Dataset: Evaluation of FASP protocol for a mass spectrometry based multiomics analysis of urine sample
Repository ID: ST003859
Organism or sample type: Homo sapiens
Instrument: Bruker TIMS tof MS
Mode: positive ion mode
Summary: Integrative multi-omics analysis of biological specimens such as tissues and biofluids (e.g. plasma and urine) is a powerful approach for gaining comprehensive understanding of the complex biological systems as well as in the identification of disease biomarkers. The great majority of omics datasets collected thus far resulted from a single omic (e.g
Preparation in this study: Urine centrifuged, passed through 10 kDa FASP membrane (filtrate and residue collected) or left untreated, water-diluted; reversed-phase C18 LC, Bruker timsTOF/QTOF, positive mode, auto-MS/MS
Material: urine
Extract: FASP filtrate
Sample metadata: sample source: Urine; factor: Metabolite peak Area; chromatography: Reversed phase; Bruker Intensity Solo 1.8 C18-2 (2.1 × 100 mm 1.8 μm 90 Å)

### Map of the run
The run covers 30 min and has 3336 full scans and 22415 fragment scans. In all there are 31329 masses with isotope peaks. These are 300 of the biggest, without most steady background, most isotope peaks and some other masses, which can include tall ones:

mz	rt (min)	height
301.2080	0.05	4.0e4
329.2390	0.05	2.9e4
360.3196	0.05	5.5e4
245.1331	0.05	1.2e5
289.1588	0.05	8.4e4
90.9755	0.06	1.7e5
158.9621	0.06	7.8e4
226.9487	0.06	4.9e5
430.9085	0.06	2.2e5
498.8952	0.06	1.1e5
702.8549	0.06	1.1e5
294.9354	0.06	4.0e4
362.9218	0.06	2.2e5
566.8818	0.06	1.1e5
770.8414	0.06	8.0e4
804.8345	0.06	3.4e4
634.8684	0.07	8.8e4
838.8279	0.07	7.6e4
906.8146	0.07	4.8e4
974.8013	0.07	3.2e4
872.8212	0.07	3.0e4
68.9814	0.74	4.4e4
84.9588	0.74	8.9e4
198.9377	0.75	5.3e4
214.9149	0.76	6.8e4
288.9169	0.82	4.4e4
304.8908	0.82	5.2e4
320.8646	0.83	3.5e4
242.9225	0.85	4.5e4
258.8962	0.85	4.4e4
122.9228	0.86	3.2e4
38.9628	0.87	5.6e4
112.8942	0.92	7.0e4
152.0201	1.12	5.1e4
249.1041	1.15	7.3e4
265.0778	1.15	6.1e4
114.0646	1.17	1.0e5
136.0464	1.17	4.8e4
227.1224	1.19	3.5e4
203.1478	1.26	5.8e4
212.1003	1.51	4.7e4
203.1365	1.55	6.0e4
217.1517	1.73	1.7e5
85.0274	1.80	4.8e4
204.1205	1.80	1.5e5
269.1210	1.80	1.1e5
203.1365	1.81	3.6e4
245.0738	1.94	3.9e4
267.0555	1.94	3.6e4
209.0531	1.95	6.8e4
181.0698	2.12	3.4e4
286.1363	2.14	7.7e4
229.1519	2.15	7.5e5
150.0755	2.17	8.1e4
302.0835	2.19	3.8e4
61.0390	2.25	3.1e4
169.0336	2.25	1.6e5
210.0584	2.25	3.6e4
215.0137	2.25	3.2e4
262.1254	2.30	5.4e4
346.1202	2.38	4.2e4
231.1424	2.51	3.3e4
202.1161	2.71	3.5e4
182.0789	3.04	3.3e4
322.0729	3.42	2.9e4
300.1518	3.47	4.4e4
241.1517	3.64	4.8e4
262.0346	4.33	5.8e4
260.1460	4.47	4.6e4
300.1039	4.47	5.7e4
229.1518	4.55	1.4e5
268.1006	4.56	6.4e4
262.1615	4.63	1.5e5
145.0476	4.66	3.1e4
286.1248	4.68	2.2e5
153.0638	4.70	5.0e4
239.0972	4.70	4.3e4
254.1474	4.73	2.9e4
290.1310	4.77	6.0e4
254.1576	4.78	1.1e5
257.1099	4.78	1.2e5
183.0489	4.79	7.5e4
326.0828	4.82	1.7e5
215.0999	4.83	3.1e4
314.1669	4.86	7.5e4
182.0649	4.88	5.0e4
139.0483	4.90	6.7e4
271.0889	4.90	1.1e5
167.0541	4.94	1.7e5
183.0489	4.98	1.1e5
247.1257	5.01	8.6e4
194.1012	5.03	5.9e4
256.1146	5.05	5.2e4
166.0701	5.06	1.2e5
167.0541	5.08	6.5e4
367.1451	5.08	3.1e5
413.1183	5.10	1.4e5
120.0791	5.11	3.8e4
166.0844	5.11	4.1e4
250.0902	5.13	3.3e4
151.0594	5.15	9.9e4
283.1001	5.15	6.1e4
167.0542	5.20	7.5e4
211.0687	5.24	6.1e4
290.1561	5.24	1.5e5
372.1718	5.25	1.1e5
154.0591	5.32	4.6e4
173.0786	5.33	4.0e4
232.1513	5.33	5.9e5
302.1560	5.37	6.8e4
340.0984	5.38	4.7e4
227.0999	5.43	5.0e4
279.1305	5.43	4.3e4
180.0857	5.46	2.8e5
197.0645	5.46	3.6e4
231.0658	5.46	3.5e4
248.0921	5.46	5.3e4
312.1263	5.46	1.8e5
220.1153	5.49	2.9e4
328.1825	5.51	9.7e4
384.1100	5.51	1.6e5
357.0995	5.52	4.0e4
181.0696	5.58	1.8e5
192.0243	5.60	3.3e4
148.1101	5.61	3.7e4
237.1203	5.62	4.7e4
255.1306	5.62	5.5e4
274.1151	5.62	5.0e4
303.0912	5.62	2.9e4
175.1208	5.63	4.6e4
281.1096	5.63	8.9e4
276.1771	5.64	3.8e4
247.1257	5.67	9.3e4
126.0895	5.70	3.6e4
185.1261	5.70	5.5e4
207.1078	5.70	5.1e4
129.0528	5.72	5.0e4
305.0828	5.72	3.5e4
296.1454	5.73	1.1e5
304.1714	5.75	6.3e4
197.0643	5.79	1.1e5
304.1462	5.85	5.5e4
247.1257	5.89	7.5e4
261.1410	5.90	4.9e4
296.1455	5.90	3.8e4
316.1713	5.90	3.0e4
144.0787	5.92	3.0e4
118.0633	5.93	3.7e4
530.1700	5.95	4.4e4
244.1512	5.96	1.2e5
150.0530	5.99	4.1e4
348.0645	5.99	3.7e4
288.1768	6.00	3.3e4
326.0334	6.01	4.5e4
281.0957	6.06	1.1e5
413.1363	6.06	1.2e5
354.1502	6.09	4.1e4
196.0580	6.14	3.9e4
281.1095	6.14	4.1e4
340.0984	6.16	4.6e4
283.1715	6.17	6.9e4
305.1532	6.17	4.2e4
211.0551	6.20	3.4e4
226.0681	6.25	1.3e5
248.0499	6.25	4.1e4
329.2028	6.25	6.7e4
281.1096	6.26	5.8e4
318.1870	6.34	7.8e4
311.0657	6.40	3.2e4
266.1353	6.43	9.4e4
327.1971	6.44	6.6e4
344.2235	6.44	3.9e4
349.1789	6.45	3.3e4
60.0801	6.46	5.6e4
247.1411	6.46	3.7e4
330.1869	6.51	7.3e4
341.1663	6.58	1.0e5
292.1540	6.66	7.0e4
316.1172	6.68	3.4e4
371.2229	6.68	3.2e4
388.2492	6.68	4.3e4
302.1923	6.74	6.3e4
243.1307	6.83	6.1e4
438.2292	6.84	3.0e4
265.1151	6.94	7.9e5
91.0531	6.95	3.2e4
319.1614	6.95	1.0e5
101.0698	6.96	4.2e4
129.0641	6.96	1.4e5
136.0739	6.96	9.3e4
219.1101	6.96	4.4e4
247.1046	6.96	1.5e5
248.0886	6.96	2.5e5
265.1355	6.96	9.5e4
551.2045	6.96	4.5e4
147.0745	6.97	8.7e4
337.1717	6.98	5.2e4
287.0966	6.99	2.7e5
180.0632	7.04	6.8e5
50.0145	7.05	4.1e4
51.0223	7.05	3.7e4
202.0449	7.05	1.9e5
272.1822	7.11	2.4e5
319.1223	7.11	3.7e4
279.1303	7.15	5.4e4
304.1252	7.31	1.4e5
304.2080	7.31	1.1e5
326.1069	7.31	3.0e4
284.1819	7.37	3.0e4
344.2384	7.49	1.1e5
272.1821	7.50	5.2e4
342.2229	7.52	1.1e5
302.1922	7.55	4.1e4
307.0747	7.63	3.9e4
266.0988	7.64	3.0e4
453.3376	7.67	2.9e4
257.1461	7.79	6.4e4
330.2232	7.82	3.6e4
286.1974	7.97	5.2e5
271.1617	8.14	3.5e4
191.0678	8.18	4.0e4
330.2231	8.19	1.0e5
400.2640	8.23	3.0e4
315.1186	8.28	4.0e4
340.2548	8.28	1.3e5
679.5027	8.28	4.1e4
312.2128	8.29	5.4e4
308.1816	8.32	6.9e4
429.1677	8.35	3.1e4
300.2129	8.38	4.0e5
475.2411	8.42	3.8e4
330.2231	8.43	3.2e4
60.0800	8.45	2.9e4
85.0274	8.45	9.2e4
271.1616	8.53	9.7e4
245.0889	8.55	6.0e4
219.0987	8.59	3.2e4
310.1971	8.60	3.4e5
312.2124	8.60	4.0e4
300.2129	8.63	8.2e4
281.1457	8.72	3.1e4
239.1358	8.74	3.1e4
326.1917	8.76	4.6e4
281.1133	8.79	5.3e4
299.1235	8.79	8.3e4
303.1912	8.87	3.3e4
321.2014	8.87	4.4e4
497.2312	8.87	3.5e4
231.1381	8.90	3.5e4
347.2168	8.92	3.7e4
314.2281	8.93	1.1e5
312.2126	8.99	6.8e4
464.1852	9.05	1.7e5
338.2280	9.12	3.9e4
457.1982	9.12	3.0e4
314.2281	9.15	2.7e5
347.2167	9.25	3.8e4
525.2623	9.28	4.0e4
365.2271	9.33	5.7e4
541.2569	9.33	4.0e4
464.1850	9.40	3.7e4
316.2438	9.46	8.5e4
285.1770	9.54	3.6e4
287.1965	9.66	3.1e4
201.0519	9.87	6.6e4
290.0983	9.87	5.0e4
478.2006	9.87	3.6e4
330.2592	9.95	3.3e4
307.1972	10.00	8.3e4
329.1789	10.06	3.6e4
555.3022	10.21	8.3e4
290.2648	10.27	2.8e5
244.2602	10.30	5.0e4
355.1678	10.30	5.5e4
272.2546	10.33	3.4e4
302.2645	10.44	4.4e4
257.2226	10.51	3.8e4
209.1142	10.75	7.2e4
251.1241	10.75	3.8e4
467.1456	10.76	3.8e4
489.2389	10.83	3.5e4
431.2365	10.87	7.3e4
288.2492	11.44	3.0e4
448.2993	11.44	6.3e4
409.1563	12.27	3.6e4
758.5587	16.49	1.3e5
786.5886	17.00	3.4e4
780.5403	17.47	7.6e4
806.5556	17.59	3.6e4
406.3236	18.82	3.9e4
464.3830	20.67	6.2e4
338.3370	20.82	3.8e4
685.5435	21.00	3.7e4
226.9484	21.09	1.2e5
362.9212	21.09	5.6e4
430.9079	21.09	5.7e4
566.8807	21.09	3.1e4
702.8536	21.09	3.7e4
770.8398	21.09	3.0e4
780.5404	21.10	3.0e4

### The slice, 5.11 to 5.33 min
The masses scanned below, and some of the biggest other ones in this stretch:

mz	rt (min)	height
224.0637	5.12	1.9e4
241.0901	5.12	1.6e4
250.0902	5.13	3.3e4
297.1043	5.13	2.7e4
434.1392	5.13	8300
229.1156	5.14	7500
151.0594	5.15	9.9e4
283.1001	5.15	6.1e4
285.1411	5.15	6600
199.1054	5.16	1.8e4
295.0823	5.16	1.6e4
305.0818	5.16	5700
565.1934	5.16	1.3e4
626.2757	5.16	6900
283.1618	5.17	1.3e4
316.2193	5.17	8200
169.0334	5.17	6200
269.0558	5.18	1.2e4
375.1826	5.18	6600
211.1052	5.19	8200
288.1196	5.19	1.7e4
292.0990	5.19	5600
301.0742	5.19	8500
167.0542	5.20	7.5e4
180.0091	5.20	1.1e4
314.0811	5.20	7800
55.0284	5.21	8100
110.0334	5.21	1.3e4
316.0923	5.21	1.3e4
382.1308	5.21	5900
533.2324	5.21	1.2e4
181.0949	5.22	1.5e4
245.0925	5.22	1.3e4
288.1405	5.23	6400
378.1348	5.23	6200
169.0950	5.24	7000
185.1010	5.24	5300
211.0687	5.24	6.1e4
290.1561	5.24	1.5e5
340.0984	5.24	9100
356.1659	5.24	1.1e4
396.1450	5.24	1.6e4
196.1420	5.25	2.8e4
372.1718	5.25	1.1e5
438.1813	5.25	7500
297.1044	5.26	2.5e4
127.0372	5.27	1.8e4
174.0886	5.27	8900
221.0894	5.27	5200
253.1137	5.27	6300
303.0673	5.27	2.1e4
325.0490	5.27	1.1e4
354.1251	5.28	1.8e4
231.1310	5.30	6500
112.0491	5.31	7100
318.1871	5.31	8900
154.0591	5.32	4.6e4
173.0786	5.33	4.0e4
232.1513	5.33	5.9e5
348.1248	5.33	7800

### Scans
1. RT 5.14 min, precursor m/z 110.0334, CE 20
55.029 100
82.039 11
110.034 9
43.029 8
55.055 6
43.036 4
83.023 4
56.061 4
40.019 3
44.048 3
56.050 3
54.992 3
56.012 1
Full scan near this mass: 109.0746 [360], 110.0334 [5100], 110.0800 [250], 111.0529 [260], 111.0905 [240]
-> The ion is C4H4N3O+. May be an in-source fragment.
Peaks: m/z 55.029 C2H3N2+; m/z 82.039 C3H4N3+; m/z 110.034 precursor

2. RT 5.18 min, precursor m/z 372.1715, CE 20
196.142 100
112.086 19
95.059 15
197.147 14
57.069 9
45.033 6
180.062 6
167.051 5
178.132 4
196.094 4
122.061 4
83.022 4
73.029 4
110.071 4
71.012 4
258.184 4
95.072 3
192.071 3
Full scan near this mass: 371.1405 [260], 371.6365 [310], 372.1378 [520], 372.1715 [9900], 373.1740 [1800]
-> Precursor loses C6H8O6 to 196.142. Small ions: 57.069 C4H9+, 45.033 C2H5O+.

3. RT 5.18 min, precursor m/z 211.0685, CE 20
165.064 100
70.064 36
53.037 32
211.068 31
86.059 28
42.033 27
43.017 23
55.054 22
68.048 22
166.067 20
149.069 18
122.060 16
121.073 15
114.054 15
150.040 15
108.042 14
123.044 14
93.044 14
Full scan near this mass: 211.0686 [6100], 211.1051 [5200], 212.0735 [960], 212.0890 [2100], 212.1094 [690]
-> Ion C9H11N2O4+, likely [M+H]+ of C9H10N2O4; structure open. Likely class: Carboxylic acids and derivatives. This scan alone may not settle the call.
Peaks: m/z 42.033 C2H4N+; m/z 43.017 C2H3O+; m/z 53.037 C4H5+; m/z 55.054 C4H7+; m/z 68.048 C4H6N+; m/z 70.064 C4H8N+; m/z 86.059 C4H8NO+; m/z 93.044 C5H5N2+; m/z 114.054 C5H8NO2+; m/z 122.060 C7H8NO+; m/z 123.044 C7H7O2+; m/z 149.069 C8H9N2O+; m/z 165.064 C8H9N2O2+; m/z 211.068 precursor

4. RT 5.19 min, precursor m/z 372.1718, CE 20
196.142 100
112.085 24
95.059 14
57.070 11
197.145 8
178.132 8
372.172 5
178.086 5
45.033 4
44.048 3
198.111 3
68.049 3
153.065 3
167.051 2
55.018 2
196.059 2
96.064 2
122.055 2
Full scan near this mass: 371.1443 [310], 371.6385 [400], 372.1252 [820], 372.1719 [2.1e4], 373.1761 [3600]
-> Precursor loses C6H8O6 to 196.142. Small ions: 57.070 C4H9+.

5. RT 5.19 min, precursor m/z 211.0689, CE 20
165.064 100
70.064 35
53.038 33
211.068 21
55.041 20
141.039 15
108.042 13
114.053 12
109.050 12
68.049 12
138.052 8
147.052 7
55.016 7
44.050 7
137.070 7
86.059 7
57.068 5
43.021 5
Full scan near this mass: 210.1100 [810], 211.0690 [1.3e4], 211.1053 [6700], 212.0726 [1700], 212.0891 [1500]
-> Ion C9H11N2O4+, likely [M+H]+ of C9H10N2O4; structure open. Likely class: Carboxylic acids and derivatives.
Peaks: m/z 44.050 C2H6N+; m/z 53.038 C4H5+; m/z 55.016 C3H3O+; m/z 68.049 C4H6N+; m/z 70.064 C4H8N+; m/z 86.059 C4H8NO+; m/z 114.053 C5H8NO2+; m/z 137.070 C7H9N2O+; m/z 138.052 C7H8NO2+; m/z 165.064 C8H9N2O2+

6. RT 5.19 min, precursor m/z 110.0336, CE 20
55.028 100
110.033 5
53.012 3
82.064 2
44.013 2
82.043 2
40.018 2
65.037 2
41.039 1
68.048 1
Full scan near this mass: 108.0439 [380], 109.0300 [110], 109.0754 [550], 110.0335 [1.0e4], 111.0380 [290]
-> The ion is C4H4N3O+. May be an in-source fragment.
Peaks: m/z 55.028 C2H3N2+; m/z 110.033 precursor

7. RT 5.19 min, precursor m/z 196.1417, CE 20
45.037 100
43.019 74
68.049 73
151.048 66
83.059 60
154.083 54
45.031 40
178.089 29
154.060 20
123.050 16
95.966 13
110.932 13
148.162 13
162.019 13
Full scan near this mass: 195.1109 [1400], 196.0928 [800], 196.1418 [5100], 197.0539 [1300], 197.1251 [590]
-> Small ions: 45.031 C2H5O+, 43.019 C2H3O+.

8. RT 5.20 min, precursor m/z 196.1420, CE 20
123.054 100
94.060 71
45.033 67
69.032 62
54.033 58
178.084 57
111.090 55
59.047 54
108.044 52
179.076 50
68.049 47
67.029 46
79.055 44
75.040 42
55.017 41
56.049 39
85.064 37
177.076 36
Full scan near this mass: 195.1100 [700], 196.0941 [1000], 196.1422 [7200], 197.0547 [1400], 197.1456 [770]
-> Small ions: 67.029 C3H3N2+, 59.047 C3H7O+, 56.049 C3H6N+, 55.017 C3H3O+, 54.033 C3H4N+, 45.033 C2H5O+.

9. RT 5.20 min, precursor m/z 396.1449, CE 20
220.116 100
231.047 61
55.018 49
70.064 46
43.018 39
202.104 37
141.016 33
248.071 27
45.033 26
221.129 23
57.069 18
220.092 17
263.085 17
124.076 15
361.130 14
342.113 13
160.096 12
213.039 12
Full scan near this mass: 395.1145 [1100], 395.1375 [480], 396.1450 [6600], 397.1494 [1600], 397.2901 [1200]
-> Best ion formula, uncertain: C15H26NO11+. This scan alone may not settle the call.
Peaks: m/z 43.018 C2H3O+; m/z 45.033 C2H5O+; m/z 55.018 C3H3O+; m/z 57.069 C4H9+; m/z 70.064 C4H8N+; m/z 124.076 C7H10NO+; m/z 141.016 C6H5O4+; m/z 160.096 C7H14NO3+; m/z 202.104 C9H16NO4+; m/z 213.039 C9H9O6+; m/z 220.116 C9H18NO5+; m/z 231.047 C9H11O7+

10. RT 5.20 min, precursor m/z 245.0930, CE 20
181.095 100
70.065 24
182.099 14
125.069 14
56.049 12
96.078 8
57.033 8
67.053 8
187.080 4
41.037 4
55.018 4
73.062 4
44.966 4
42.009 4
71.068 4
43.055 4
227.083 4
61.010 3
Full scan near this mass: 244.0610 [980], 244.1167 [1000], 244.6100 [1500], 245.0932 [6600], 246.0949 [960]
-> Best ion formula, uncertain: C10H17N2O3S+. This scan alone may not settle the call.
Peaks: m/z 41.037 C3H5+; m/z 56.049 C3H6N+; m/z 57.033 C3H5O+; m/z 67.053 C5H7+; m/z 70.065 C4H8N+; m/z 125.069 C6H9N2O+; m/z 181.095 C9H13N2O2+
Ranked candidates for C10H16N2O3S [M+H]+: 0.15 Cyclo(L-Pro-OMet), C[S+]([O-])CCC1NC(=O)C2CCCN2C1=O; 0.85 none of these

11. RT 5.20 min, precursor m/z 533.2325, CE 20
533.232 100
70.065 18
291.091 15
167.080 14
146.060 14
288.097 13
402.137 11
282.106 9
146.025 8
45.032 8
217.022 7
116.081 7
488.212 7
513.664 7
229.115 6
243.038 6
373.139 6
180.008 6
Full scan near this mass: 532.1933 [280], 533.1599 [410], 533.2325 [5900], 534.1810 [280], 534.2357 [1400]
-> Tentative formulas, best first: C22H38N4O9P+ 0.09. Precursor loses CH3NO to 488.212. Small ions: 70.065 C4H8N+, 45.032 C2H5O+. Commonly read as 70.065 (proline immonium), though other structures fit.

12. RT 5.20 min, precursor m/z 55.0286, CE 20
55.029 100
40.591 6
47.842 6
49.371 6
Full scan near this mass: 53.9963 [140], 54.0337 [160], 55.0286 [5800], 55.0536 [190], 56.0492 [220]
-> Elutes with scan 1, whose fragments include this mass, so it may be a piece broken off in the ion source. Going by this scan only: The ion is C2H3N2+. May be an in-source fragment.

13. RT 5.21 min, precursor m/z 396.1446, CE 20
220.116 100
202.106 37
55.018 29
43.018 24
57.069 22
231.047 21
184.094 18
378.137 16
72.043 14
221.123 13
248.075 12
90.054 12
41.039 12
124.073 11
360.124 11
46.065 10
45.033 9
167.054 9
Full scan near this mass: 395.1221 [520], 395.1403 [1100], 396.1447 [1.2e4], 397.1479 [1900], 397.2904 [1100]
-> Best ion formula, uncertain: C15H26NO11+. This scan alone may not settle the call.
Peaks: m/z 41.039 C3H5+; m/z 43.018 C2H3O+; m/z 45.033 C2H5O+; m/z 46.065 C2H8N+; m/z 55.018 C3H3O+; m/z 57.069 C4H9+; m/z 72.043 C3H6NO+; m/z 90.054 C3H8NO2+; m/z 124.073 C7H10NO+; m/z 167.054 C5H11O6+; m/z 184.094 C9H14NO3+; m/z 202.106 C9H16NO4+; m/z 220.116 C9H18NO5+; m/z 231.047 C9H11O7+; m/z 248.075 C9H14NO7+; m/z 360.124 C15H22NO9+; m/z 378.137 C15H24NO10+

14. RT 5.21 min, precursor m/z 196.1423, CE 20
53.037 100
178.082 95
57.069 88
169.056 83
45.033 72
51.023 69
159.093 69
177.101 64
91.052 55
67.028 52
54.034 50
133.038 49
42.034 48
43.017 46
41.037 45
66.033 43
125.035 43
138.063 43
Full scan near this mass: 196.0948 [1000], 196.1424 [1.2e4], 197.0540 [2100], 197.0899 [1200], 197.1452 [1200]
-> Small ions: 67.028 C3H3N2+, 57.069 C4H9+, 54.034 C3H4N+, 45.033 C2H5O+, 43.017 C2H3O+, 42.034 C2H4N+, 41.037 C3H5+.

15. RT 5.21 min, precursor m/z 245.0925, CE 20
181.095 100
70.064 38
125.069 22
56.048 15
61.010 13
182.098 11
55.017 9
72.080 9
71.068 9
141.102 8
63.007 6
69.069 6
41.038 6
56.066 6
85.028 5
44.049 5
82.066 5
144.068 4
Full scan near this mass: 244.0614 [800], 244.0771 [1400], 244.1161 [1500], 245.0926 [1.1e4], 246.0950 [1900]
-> Best ion formula, uncertain: C10H17N2O3S+. This scan alone may not settle the call.
Peaks: m/z 41.038 C3H5+; m/z 44.049 C2H6N+; m/z 55.017 C3H3O+; m/z 56.048 C3H6N+; m/z 61.010 C2H5S+; m/z 63.007 CH3O3+; m/z 69.069 C5H9+; m/z 70.064 C4H8N+; m/z 72.080 C4H10N+; m/z 82.066 C5H8N+; m/z 85.028 C4H5O2+; m/z 125.069 C6H9N2O+; m/z 141.102 C7H13N2O+; m/z 181.095 C9H13N2O2+
Ranked candidates for C10H16N2O3S [M+H]+: 0.21 Cyclo(L-Pro-OMet), C[S+]([O-])CCC1NC(=O)C2CCCN2C1=O; 0.03 CS(=O)CCN1CC(=O)N2CCCC2C1=O; 0.76 none of these

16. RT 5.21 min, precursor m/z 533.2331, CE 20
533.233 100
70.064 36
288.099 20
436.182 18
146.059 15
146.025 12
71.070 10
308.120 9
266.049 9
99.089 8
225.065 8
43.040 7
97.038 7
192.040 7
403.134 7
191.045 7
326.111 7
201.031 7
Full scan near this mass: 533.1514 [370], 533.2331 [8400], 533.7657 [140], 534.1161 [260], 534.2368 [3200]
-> Small ions: 99.089 C5H11N2+, 70.064 C4H8N+. Commonly read as 70.064 (proline immonium), though other structures fit.

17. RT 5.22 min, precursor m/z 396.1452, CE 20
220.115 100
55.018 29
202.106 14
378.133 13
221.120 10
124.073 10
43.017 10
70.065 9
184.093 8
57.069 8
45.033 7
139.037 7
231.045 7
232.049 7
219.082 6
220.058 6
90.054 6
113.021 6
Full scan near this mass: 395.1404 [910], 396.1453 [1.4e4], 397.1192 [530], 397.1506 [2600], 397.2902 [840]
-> Best ion formula, uncertain: C15H26NO11+. This scan alone may not settle the call.
Peaks: m/z 43.017 C2H3O+; m/z 45.033 C2H5O+; m/z 55.018 C3H3O+; m/z 57.069 C4H9+; m/z 70.065 C4H8N+; m/z 90.054 C3H8NO2+; m/z 139.037 C7H7O3+; m/z 202.106 C9H16NO4+; m/z 220.115 C9H18NO5+; m/z 378.133 C15H24NO10+

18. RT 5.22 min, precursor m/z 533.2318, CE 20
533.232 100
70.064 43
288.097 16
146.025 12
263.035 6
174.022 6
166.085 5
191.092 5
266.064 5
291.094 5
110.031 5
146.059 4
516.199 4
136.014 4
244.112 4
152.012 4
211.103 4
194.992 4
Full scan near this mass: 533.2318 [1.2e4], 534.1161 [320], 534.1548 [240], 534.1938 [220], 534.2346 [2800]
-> Tentative formulas, best first: C23H37N2O12+ 0.12. Small ions: 70.064 C4H8N+. Commonly read as 70.064 (proline immonium), though other structures fit.

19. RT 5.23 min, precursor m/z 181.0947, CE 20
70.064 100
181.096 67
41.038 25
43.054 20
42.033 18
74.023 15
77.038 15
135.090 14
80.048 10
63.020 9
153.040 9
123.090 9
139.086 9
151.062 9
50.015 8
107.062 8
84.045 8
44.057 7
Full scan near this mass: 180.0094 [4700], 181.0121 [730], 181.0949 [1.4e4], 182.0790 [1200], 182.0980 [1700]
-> Appears at about the same time as scan 10, whose fragments include this mass, so it may be a piece broken off in the ion source. Without that clue: Best ion formula, uncertain: C9H13N2O2+. This scan alone may not settle the call.
Peaks: m/z 41.038 C3H5+; m/z 42.033 C2H4N+; m/z 43.054 C3H7+; m/z 70.064 C4H8N+; m/z 74.023 C2H4NO2+; m/z 77.038 C6H5+; m/z 80.048 C5H6N+; m/z 84.045 C4H6NO+; m/z 123.090 C7H11N2+; m/z 135.090 C8H11N2+; m/z 139.086 C7H11N2O+; m/z 181.096 precursor

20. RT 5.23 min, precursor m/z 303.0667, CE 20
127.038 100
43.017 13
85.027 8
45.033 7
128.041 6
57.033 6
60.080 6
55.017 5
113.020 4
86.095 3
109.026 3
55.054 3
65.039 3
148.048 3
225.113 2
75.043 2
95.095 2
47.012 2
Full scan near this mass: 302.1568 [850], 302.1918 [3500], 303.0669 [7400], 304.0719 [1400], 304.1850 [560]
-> Ion C12H15O9+, likely [M+H]+ of C12H14O9; structure open. Likely class: Organooxygen compounds.
Peaks: m/z 43.017 C2H3O+; m/z 45.033 C2H5O+; m/z 55.017 C3H3O+; m/z 57.033 C3H5O+; m/z 85.027 C4H5O2+; m/z 127.038 C6H7O3+

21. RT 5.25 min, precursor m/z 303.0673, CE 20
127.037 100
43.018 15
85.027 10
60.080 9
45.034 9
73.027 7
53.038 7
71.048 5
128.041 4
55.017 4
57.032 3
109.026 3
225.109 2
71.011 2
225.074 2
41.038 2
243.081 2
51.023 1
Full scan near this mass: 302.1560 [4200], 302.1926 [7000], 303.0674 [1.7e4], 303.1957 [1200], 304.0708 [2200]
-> Ion C12H15O9+, likely [M+H]+ of C12H14O9; structure open. Likely class: Organooxygen compounds. This scan alone may not settle the call.
Peaks: m/z 43.018 C2H3O+; m/z 45.034 C2H5O+; m/z 53.038 C4H5+; m/z 71.048 C4H7O+; m/z 73.027 C3H5O2+; m/z 85.027 C4H5O2+; m/z 127.037 C6H7O3+

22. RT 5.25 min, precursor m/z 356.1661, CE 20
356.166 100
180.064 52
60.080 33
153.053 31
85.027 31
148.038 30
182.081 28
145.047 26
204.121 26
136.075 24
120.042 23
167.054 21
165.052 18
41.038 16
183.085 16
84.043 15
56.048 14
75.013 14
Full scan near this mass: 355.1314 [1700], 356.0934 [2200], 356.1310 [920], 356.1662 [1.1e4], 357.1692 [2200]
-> Best ion formula, uncertain: C17H26NO7+. This scan alone may not settle the call.
Peaks: m/z 41.038 C3H5+; m/z 56.048 C3H6N+; m/z 60.080 C3H10N+; m/z 84.043 C4H6NO+; m/z 85.027 C4H5O2+; m/z 136.075 C8H10NO+; m/z 145.047 C6H9O4+; m/z 148.038 C8H6NO2+; m/z 153.053 C8H9O3+; m/z 165.052 C9H9O3+; m/z 167.054 C5H11O6+; m/z 180.064 C9H10NO3+; m/z 182.081 C9H12NO3+; m/z 183.085 C6H15O6+; m/z 204.121 C9H18NO4+; m/z 356.166 precursor

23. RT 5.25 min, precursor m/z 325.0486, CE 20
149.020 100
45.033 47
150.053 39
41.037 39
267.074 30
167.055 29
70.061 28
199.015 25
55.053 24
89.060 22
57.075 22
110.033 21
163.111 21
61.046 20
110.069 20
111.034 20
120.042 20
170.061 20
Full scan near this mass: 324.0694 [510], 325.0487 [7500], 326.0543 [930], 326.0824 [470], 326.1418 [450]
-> Appears at about the same time as scan 20, and together they fit one molecule, C12H14O9, as [M+H]+ there and [M+Na]+ here. So this ion is probably C12H14NaO9+.

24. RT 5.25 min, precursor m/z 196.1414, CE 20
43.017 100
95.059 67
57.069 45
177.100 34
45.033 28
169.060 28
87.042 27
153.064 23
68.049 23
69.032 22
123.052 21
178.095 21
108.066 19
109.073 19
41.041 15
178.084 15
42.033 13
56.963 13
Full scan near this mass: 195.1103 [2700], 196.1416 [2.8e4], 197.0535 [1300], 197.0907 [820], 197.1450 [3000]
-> Small ions: 57.069 C4H9+, 45.033 C2H5O+, 43.017 C2H3O+, 42.033 C2H4N+.

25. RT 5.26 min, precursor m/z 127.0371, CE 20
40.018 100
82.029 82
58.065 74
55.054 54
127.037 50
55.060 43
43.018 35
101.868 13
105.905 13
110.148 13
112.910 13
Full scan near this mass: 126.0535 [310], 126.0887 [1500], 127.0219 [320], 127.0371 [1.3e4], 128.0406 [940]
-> Appears at about the same time as scan 20, whose fragments include this mass, so it may be a piece broken off in the ion source. From this scan alone: Small ions: 55.054 C4H7+, 43.018 C2H3O+.

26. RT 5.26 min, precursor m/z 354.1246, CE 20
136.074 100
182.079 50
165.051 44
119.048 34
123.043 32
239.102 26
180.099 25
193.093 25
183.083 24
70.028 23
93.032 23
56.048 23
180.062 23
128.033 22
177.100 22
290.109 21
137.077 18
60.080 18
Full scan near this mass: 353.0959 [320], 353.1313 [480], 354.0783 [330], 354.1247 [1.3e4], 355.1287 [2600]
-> Ion C15H20N3O7+, likely [M+H]+ of C15H19N3O7; structure open. This scan alone may not settle the call.
Peaks: m/z 56.048 C3H6N+; m/z 60.080 C3H10N+; m/z 70.028 C3H4NO+; m/z 93.032 C6H5O+; m/z 119.048 C8H7O+; m/z 123.043 C7H7O2+; m/z 128.033 C5H6NO3+; m/z 136.074 C8H10NO+; m/z 165.051 C4H9N2O5+; m/z 177.100 C10H13N2O+; m/z 182.079 C9H12NO3+; m/z 239.102 C11H15N2O4+
Ranked candidates for C15H19N3O7 [M+H]+: 0.47 Asp-Gly-Tyr, NC(CC(=O)O)C(=O)NCC(=O)NC(Cc1ccc(O)cc1)C(=O)O; 0.03 Gly-Asp-Tyr, NCC(=O)NC(CC(=O)O)C(=O)NC(Cc1ccc(O)cc1)C(=O)O; 0.50 none of these

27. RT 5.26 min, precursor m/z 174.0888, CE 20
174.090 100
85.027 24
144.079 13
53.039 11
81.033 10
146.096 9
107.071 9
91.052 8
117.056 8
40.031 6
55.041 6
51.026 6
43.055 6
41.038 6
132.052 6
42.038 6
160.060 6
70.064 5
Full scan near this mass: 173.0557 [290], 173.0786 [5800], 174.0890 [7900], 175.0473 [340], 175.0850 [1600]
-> Best ion formula, uncertain: C11H12NO+. This spectrum alone may not be enough to confirm it.
Peaks: m/z 41.038 C3H5+; m/z 43.055 C3H7+; m/z 53.039 C4H5+; m/z 70.064 C4H8N+; m/z 81.033 C5H5O+; m/z 91.052 C7H7+; m/z 144.079 C10H10N+; m/z 146.096 C10H12N+; m/z 174.090 precursor

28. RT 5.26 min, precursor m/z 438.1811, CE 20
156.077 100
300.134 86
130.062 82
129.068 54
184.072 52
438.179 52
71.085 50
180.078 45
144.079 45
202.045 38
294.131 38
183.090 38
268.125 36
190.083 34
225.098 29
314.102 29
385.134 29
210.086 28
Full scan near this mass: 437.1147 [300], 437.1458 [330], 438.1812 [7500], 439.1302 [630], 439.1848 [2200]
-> Small ions: 71.085 C5H11+.

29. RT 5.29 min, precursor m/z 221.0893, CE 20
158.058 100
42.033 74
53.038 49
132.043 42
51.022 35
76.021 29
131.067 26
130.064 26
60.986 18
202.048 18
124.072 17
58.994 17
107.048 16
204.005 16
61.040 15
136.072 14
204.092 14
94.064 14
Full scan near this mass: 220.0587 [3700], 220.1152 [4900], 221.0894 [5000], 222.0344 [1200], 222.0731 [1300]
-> Best ion formula, uncertain: C9H14N2NaO3+. This ion alone may not settle the call.
Peaks: m/z 42.033 C2H4N+; m/z 51.022 C4H3+; m/z 53.038 C4H5+; m/z 94.064 C6H8N+; m/z 124.072 C5H11NNaO+; m/z 136.072 C6H11NNaO+; m/z 158.058 C8H9NNaO+

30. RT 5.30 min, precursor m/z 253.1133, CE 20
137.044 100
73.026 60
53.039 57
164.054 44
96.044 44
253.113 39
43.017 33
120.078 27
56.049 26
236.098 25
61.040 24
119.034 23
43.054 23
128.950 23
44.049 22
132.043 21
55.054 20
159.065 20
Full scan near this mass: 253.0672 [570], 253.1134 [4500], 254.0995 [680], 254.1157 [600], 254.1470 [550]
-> Small ions: 56.049 C3H6N+, 55.054 C4H7+, 44.049 C2H6N+, 43.054 C3H7+, 43.017 C2H3O+.

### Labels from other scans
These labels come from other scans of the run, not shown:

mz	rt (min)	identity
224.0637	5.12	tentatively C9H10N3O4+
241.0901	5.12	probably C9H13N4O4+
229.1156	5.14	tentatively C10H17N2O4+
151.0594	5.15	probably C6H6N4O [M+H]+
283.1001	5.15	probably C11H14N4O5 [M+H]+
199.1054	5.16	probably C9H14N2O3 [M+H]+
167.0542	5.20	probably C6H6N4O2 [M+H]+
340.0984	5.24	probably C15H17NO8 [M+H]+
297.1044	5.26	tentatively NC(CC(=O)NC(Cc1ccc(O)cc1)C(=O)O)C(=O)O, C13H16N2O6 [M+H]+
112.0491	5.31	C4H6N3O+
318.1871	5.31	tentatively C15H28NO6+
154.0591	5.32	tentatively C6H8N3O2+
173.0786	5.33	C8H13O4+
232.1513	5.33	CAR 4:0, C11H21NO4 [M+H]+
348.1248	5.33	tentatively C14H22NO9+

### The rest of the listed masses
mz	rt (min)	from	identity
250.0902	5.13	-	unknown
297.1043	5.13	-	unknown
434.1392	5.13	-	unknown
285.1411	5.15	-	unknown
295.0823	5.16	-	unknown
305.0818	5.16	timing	probably [M+Na]+ of the molecule that gives 283.1001 (C11H14N4O5)
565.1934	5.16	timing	probably [2M+H]+ of the molecule that gives 283.1001 (C11H14N4O5)
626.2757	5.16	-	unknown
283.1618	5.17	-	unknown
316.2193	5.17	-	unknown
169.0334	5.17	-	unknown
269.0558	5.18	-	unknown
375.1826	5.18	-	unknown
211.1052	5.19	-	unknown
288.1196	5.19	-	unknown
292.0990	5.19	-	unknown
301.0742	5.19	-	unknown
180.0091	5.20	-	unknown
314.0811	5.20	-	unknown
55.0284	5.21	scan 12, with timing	C2H3N2+, probably an in-source fragment of the molecule that gives 110.0334 (C4H4N3O+)
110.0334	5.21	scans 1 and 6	C4H4N3O+
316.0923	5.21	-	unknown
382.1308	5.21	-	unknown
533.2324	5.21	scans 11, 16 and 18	unknown
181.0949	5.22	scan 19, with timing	C9H13N2O2+, probably an in-source fragment of the molecule that gives 245.0925 (tentatively C10H17N2O3S+)
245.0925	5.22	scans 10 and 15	tentatively C10H17N2O3S+
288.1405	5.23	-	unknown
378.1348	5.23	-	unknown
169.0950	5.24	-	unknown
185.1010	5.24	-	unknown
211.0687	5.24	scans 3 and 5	probably C9H10N2O4 [M+H]+
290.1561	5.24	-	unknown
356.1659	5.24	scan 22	tentatively C17H26NO7+
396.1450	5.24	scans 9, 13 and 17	tentatively C15H26NO11+
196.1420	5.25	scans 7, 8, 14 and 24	unknown
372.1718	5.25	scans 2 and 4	unknown
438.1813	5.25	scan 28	unknown
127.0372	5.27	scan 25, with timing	probably an in-source fragment of the molecule that gives 303.0673 (C12H14O9)
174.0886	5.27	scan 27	tentatively C11H12NO+
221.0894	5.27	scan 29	tentatively C9H14N2NaO3+
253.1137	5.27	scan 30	unknown
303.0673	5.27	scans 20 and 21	probably C12H14O9 [M+H]+
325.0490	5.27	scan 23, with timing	probably [M+Na]+ of the molecule that gives 303.0673 (C12H14O9)
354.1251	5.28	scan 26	probably C15H19N3O7 [M+H]+
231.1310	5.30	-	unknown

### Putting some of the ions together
- At 5.15 min, 3 masses probably come from one molecule, C11H14N4O5: 283.1001 [M+H]+, 305.0818 [M+Na]+ and 565.1934 [2M+H]+.
- At 5.27 min, 3 masses probably come from one molecule, C12H14O9: 303.0673 [M+H]+, 325.0490 [M+Na]+ and 127.0372 fragment.